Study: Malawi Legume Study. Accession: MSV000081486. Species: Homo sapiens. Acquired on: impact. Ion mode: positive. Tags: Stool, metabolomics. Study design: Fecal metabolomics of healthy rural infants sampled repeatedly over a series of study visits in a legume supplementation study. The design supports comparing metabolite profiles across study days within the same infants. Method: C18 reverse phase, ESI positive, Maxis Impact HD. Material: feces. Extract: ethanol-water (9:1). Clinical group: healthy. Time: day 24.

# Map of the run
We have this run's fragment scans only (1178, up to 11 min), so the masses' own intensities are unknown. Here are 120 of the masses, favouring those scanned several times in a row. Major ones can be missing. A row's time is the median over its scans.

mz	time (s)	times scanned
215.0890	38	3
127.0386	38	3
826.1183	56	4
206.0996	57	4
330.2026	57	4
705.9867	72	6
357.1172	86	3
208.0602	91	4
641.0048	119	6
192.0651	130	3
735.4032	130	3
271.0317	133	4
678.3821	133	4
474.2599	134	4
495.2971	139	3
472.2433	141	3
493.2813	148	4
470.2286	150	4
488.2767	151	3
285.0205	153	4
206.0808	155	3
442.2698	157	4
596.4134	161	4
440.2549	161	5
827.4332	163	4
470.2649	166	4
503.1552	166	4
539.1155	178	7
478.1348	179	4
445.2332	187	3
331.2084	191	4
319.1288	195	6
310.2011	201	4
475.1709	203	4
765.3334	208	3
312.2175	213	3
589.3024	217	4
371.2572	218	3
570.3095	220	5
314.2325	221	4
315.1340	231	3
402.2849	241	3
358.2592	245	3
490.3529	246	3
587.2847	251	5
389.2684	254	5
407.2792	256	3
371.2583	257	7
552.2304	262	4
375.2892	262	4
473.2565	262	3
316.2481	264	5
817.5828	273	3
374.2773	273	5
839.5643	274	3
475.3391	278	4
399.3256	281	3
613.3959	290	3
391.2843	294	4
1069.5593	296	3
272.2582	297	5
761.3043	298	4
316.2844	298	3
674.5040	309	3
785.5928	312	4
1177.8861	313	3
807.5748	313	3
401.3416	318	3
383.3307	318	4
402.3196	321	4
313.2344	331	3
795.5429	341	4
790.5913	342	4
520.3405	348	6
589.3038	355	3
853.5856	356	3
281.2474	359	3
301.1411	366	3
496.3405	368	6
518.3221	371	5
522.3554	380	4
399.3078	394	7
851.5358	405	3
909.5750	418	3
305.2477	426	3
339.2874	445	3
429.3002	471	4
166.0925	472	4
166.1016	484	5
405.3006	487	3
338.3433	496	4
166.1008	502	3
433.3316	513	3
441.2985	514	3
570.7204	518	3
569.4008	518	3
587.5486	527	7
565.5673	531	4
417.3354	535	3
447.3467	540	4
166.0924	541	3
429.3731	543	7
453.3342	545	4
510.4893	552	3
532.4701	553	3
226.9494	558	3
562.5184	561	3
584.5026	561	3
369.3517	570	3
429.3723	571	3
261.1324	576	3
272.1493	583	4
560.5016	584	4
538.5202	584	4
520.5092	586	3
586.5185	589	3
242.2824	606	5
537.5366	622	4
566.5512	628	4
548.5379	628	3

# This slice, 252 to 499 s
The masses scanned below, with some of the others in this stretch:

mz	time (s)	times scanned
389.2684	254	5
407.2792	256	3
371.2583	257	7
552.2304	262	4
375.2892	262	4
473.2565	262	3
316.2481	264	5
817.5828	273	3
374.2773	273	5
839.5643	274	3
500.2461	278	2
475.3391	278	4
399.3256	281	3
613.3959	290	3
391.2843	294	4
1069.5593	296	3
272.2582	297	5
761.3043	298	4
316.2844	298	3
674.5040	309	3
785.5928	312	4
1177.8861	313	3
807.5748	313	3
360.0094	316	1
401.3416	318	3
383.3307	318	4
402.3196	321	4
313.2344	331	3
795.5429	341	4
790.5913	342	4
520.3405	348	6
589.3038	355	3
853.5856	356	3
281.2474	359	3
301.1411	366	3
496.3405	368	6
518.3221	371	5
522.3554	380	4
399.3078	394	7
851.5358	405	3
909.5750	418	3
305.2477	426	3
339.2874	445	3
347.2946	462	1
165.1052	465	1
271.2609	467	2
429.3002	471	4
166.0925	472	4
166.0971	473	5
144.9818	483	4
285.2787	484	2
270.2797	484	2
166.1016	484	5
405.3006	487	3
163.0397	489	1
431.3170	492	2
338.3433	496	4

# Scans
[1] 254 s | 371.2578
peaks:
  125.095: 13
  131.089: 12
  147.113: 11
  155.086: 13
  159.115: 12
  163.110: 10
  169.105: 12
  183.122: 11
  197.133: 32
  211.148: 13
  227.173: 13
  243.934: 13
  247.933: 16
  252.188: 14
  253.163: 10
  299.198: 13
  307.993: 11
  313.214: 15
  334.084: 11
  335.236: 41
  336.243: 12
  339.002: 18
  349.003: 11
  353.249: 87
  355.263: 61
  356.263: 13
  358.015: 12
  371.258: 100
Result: Ion formula C24H35O3+; adduct and structure open.

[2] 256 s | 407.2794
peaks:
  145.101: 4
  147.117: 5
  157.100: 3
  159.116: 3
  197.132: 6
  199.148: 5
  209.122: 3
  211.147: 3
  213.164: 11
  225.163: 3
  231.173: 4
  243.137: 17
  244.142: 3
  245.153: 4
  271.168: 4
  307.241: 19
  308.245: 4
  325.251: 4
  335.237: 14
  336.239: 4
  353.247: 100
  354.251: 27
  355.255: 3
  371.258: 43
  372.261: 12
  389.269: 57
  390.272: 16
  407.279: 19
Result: [M+H]+ of C24H38O5. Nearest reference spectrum 3-alpha-7-beta-12-keto, CC(CCC(=O)O)C1CCC2C3C(O)CC4CC(O)CCC4(C)C3CC(=O)C12C; the fit is partial, so an isomer is as likely.
Annotated peaks:
  145.101 = C11H13+
  147.117 = C11H15+
  159.116 = C12H15+
  197.132 = C15H17+
  199.148 = C15H19+
  213.164 = C16H21+
  245.153 = C16H21O2+
  307.241 = C23H31+
  335.237 = C24H31O+
  353.247 = C24H33O2+
  371.258 = C24H35O3+
  389.269 = C24H37O4+
  407.279 = C24H39O5+ precursor

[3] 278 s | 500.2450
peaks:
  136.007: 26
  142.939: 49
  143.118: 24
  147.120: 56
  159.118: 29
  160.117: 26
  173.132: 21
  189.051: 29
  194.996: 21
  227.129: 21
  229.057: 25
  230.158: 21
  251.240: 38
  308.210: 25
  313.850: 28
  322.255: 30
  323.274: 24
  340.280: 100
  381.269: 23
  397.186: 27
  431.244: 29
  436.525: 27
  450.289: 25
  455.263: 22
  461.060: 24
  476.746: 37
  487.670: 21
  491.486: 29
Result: Low-mass fragments fit 173.132 C13H17+, 143.118 C7H15N2O+.

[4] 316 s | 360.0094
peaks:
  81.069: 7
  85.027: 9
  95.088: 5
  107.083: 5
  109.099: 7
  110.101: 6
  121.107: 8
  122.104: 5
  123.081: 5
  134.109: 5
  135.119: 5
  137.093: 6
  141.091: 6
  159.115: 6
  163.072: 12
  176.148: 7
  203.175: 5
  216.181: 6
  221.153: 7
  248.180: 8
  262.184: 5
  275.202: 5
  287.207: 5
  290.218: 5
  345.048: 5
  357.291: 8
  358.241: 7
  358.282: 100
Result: Tentative composition C13H11N3NaO4S2+. A better scan would help confirm this. Some main peaks are unassigned, so the spectrum may be mixed.

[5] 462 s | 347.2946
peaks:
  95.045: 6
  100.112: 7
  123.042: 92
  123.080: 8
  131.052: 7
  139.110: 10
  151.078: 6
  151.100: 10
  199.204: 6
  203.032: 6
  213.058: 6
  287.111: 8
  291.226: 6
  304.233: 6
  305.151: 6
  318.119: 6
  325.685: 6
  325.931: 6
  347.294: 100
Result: Ion formula C23H39O2+; adduct and structure open. A better scan would help confirm this.

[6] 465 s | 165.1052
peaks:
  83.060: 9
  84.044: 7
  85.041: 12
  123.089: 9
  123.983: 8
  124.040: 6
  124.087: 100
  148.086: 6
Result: No annotation.

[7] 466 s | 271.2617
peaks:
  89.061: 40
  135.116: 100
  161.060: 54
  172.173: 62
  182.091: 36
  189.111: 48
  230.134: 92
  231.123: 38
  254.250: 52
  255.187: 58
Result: Ion formula C17H35O2+; adduct and structure open. A better scan would help confirm this.

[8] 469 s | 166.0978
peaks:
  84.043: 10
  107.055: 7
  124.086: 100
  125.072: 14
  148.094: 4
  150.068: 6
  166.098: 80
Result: Ion C8H12N3O+, likely [M+H]+ of C8H11N3O; structure open. A better scan would help confirm this.
Chance of each structure for C8H11N3O [M+H]+:
  N-(2,5-dimethylpyrimidin-4-yl)acetamide, CC(=O)Nc1nc(C)ncc1C (in silico) 0.07
  N-(2,6-dimethylpyrimidin-4-yl)acetamide, CC(=O)Nc1cc(C)nc(C)n1 (in silico) 0.06
  N-(4,6-dimethylpyrimidin-2-yl)acetamide, CC(=O)Nc1nc(C)cc(C)n1 0.05
  something else 0.82
Annotated peaks:
  84.043 = C4H6NO+
  124.086 = C6H10N3+
  166.098 = C8H12N3O+ precursor

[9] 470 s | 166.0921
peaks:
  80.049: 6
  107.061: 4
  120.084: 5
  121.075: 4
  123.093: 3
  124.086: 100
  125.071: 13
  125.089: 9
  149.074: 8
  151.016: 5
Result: Not annotated.

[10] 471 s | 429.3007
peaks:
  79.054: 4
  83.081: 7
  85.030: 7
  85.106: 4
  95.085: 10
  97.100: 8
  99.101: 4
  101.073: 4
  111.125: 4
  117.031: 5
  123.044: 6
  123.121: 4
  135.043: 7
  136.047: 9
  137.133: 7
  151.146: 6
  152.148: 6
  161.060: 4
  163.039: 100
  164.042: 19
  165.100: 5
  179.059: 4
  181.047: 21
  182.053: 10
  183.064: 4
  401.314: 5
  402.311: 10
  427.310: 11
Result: Tentative composition C27H41O4+.
Annotated peaks:
  95.085 = C7H11+
  123.044 = C7H7O2+
  137.133 = C10H17+
  163.039 = C9H7O3+

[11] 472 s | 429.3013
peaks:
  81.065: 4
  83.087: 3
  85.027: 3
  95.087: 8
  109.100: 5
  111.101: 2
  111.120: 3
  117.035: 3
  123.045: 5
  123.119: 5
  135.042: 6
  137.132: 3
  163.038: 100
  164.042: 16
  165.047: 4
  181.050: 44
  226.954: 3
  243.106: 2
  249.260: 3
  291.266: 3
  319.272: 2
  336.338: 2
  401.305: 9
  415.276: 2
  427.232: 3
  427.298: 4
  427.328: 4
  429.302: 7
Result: Tentative composition C27H41O4+. A better scan would help confirm this.

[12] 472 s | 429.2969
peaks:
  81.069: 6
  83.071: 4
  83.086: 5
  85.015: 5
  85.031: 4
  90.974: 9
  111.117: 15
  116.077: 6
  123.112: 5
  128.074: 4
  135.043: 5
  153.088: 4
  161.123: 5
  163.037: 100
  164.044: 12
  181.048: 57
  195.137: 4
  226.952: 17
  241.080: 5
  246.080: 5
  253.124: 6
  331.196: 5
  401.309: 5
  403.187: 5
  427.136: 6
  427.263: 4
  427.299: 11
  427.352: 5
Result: Low-mass fragments fit 111.117 C8H15+, 83.086 C6H11+.

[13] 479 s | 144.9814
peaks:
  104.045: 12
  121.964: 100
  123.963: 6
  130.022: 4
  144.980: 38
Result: Tentative composition C2H7ClO3P+. Some main peaks are unassigned, so the spectrum may be mixed.

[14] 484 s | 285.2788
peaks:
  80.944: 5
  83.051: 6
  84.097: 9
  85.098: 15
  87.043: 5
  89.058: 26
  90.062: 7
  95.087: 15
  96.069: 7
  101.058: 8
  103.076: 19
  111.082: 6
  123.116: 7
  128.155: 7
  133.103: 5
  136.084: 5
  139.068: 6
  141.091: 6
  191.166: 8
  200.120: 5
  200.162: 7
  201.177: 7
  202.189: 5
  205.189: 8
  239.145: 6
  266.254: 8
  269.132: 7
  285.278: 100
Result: Ion formula C18H37O2+; adduct and structure open.

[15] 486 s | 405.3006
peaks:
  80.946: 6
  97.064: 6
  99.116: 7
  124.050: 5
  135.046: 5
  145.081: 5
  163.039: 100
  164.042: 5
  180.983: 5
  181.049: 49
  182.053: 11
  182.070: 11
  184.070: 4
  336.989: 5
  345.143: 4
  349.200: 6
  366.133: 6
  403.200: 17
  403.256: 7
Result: Ion C25H41O4+, likely [M+H]+ of C25H40O4; structure open. A better scan would help confirm this.
Chance of each structure for C25H40O4 [M+H]+:
  hexadecyl 3-(3,4-dihydroxyphenyl)prop-2-enoate, CCCCCCCCCCCCCCCCOC(=O)C=Cc1ccc(O)c(O)c1 0.14
  bis(2-methylheptan-3-yl) 4-methylbenzene-1,2-dicarboxylate, CCCCC(OC(=O)c1ccc(C)cc1C(=O)OC(CCCC)C(C)C)C(C)C 0.06
  3-(3,4-dioctoxyphenyl)prop-2-enoic acid, CCCCCCCCOc1ccc(C=CC(=O)O)cc1OCCCCCCCC 0.03
  something else 0.77
Annotated peaks:
  97.064 = C6H9O+
  163.039 = C9H7O3+
  181.049 = C9H9O4+

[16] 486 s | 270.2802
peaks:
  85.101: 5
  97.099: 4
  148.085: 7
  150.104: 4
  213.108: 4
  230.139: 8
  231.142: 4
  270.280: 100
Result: Tentative composition C17H36NO+. A better scan would help confirm this.

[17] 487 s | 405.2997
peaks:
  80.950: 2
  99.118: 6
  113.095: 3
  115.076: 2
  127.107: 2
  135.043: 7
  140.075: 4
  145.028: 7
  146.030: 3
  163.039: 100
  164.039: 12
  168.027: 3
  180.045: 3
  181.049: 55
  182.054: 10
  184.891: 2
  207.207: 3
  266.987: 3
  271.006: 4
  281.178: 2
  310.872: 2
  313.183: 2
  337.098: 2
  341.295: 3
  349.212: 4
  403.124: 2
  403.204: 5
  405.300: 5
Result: Ion C25H41O4+, likely [M+H]+ of C25H40O4; structure open. A better scan would help confirm this.
Chance of each structure for C25H40O4 [M+H]+:
  hexadecyl 3-(3,4-dihydroxyphenyl)prop-2-enoate, CCCCCCCCCCCCCCCCOC(=O)C=Cc1ccc(O)c(O)c1 0.36
  3-[3,4-di(octan-2-yloxy)phenyl]prop-2-enoic acid, CCCCCCC(C)Oc1ccc(C=CC(=O)O)cc1OC(C)CCCCCC 0.04
  something else 0.60
Annotated peaks:
  99.118 = C7H15+
  135.043 = C8H7O2+
  145.028 = C9H5O2+
  163.039 = C9H7O3+
  181.049 = C9H9O4+
  405.300 = C25H41O4+ precursor

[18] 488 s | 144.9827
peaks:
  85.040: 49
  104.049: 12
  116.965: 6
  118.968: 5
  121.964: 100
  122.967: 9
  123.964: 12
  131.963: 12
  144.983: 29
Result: Tentative composition C5H2N2NaS+. A better scan would help confirm this. Some main peaks are unassigned, so the spectrum may be mixed.

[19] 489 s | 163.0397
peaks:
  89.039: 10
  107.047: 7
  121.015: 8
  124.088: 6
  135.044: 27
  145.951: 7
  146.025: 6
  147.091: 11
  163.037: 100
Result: Losses from the precursor: C2H2O3 to 89.039. Low-mass fragments fit 89.039 C7H5+.

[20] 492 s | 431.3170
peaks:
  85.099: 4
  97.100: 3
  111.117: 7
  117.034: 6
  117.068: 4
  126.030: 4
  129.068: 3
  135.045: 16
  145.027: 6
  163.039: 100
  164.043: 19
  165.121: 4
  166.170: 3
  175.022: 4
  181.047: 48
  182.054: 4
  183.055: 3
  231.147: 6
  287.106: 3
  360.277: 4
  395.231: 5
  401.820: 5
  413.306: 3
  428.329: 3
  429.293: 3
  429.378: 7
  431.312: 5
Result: [M+H]+ of C27H42O4; a weak lead is CCCCCCCCC=CCCCCCCCCOC(=O)C=Cc1ccc(O)c(O)c1 or something close to it.
Annotated peaks:
  111.117 = C8H15+
  117.034 = C8H5O+
  163.039 = C9H7O3+
  431.312 = C27H43O4+ precursor

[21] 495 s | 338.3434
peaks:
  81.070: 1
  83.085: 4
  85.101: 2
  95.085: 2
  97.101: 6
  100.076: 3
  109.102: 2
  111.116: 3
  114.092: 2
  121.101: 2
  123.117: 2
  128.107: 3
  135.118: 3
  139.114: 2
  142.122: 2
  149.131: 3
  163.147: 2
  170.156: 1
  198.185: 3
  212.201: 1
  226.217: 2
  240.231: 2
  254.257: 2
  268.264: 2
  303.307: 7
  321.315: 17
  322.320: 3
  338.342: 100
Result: Tentatively the lipid FA 22:1 amide (C22H43NO, [M+H]+).
Annotated peaks:
  81.070 = C6H9+
  83.085 = C6H11+
  85.101 = C6H13+
  95.085 = C7H11+
  97.101 = C7H13+
  100.076 = C5H10NO+
  109.102 = C8H13+
  111.116 = C8H15+
  114.092 = C6H12NO+
  121.101 = C9H13+
  123.117 = C9H15+
  128.107 = C7H14NO+
  135.118 = C10H15+
  142.122 = C8H16NO+
  163.147 = C12H19+
  198.185 = C12H24NO+
  212.201 = C13H26NO+
  226.217 = C14H28NO+
  268.264 = C17H34NO+
  321.315 = C22H41O+
  338.342 = C22H44NO+ precursor

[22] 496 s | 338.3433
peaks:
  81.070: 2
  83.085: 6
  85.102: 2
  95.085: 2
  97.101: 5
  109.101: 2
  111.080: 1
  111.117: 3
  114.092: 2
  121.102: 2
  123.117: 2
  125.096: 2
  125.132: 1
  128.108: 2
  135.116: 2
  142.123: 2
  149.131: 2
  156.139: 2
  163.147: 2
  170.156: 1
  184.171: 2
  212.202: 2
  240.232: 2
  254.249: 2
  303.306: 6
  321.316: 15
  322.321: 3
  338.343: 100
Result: Tentatively the lipid FA 22:1 amide (C22H43NO, [M+H]+).
Annotated peaks:
  81.070 = C6H9+
  83.085 = C6H11+
  85.102 = C6H13+
  95.085 = C7H11+
  97.101 = C7H13+
  109.101 = C8H13+
  111.080 = C7H11O+
  111.117 = C8H15+
  114.092 = C6H12NO+
  121.102 = C9H13+
  123.117 = C9H15+
  125.096 = C8H13O+
  125.132 = C9H17+
  128.108 = C7H14NO+
  135.116 = C10H15+
  142.123 = C8H16NO+
  156.139 = C9H18NO+
  163.147 = C12H19+
  212.202 = C13H26NO+
  240.232 = C15H30NO+
  303.306 = C22H39+
  321.316 = C22H41O+
  338.343 = C22H44NO+ precursor

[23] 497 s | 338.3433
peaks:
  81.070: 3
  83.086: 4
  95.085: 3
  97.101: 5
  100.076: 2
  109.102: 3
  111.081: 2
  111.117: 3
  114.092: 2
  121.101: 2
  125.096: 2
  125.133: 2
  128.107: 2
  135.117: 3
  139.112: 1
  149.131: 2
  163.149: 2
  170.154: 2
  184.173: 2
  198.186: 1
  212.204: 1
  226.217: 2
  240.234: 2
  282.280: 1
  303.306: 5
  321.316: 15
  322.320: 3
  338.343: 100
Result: Tentatively the lipid FA 22:1 amide (C22H43NO, [M+H]+).
Annotated peaks:
  81.070 = C6H9+
  83.086 = C6H11+
  95.085 = C7H11+
  97.101 = C7H13+
  100.076 = C5H10NO+
  109.102 = C8H13+
  111.081 = C7H11O+
  111.117 = C8H15+
  114.092 = C6H12NO+
  121.101 = C9H13+
  125.096 = C8H13O+
  125.133 = C9H17+
  128.107 = C7H14NO+
  135.117 = C10H15+
  139.112 = C9H15O+
  163.149 = C12H19+
  170.154 = C10H20NO+
  198.186 = C12H24NO+
  226.217 = C14H28NO+
  282.280 = C18H36NO+
  321.316 = C22H41O+
  338.343 = C22H44NO+ precursor

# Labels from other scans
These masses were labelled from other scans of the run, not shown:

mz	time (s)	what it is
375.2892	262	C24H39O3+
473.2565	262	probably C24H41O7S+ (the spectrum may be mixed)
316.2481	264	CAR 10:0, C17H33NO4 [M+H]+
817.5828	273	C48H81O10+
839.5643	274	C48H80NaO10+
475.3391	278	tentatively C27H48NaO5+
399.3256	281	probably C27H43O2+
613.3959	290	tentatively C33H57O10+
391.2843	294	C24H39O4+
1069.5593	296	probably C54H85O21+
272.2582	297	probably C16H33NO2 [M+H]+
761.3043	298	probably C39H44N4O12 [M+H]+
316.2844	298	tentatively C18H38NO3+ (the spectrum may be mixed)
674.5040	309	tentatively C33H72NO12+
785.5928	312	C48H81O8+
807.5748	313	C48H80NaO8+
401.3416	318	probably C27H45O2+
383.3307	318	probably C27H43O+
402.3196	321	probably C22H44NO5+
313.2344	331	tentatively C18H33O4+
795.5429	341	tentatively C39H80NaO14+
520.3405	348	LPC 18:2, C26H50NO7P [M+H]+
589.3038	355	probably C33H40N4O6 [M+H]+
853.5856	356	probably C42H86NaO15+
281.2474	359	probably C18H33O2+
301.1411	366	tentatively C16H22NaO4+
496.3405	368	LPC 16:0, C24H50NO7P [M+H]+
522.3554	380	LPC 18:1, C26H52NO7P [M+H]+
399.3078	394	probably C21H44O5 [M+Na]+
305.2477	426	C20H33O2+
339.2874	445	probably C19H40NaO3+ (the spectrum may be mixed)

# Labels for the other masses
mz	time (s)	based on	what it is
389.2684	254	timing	probably [M+H-H2O]+ of the molecule that gives 407.2792 (tentatively 3-alpha-7-beta-12-keto or an isomer)
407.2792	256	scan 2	tentatively 3-alpha-7-beta-12-keto or an isomer, C24H38O5 [M+H]+
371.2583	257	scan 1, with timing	probably [M+H-2H2O]+ of the molecule that gives 407.2792 (tentatively 3-alpha-7-beta-12-keto or an isomer)
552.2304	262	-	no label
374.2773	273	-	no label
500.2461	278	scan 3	no label
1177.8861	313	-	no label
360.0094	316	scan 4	tentatively C13H11N3NaO4S2+ (the spectrum may be mixed)
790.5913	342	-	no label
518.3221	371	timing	probably [M+Na]+ of the molecule that gives 496.3405 (LPC 16:0)
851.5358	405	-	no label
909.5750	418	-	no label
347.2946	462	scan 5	probably C23H39O2+
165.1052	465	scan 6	no label
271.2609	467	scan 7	probably C17H35O2+
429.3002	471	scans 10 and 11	tentatively C27H41O4+
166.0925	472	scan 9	no label
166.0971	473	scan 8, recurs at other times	probably C8H11N3O [M+H]+ (perhaps background, or a peak's tail)
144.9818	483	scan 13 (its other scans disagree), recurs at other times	tentatively C2H7ClO3P+ (the spectrum may be mixed) (perhaps background, or a peak's tail)
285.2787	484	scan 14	probably C18H37O2+
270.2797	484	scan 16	tentatively C17H36NO+
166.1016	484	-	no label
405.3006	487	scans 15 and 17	probably C25H40O4 [M+H]+
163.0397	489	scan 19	no label
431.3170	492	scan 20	tentatively CCCCCCCCC=CCCCCCCCCOC(=O)C=Cc1ccc(O)c(O)c1 or an isomer, C27H42O4 [M+H]+
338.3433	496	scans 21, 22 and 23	tentatively FA 22:1 amide, C22H43NO [M+H]+, usually a lab contaminant

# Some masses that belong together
- At 256 s, 3 masses probably come from one molecule, tentatively 3-alpha-7-beta-12-keto or an isomer (C24H38O5): 407.2792 [M+H]+, 389.2684 [M+H-H2O]+ and 371.2583 [M+H-2H2O]+.
- At 368 s, 2 masses probably come from one molecule, LPC 16:0 (C24H50NO7P): 496.3405 [M+H]+ and 518.3221 [M+Na]+.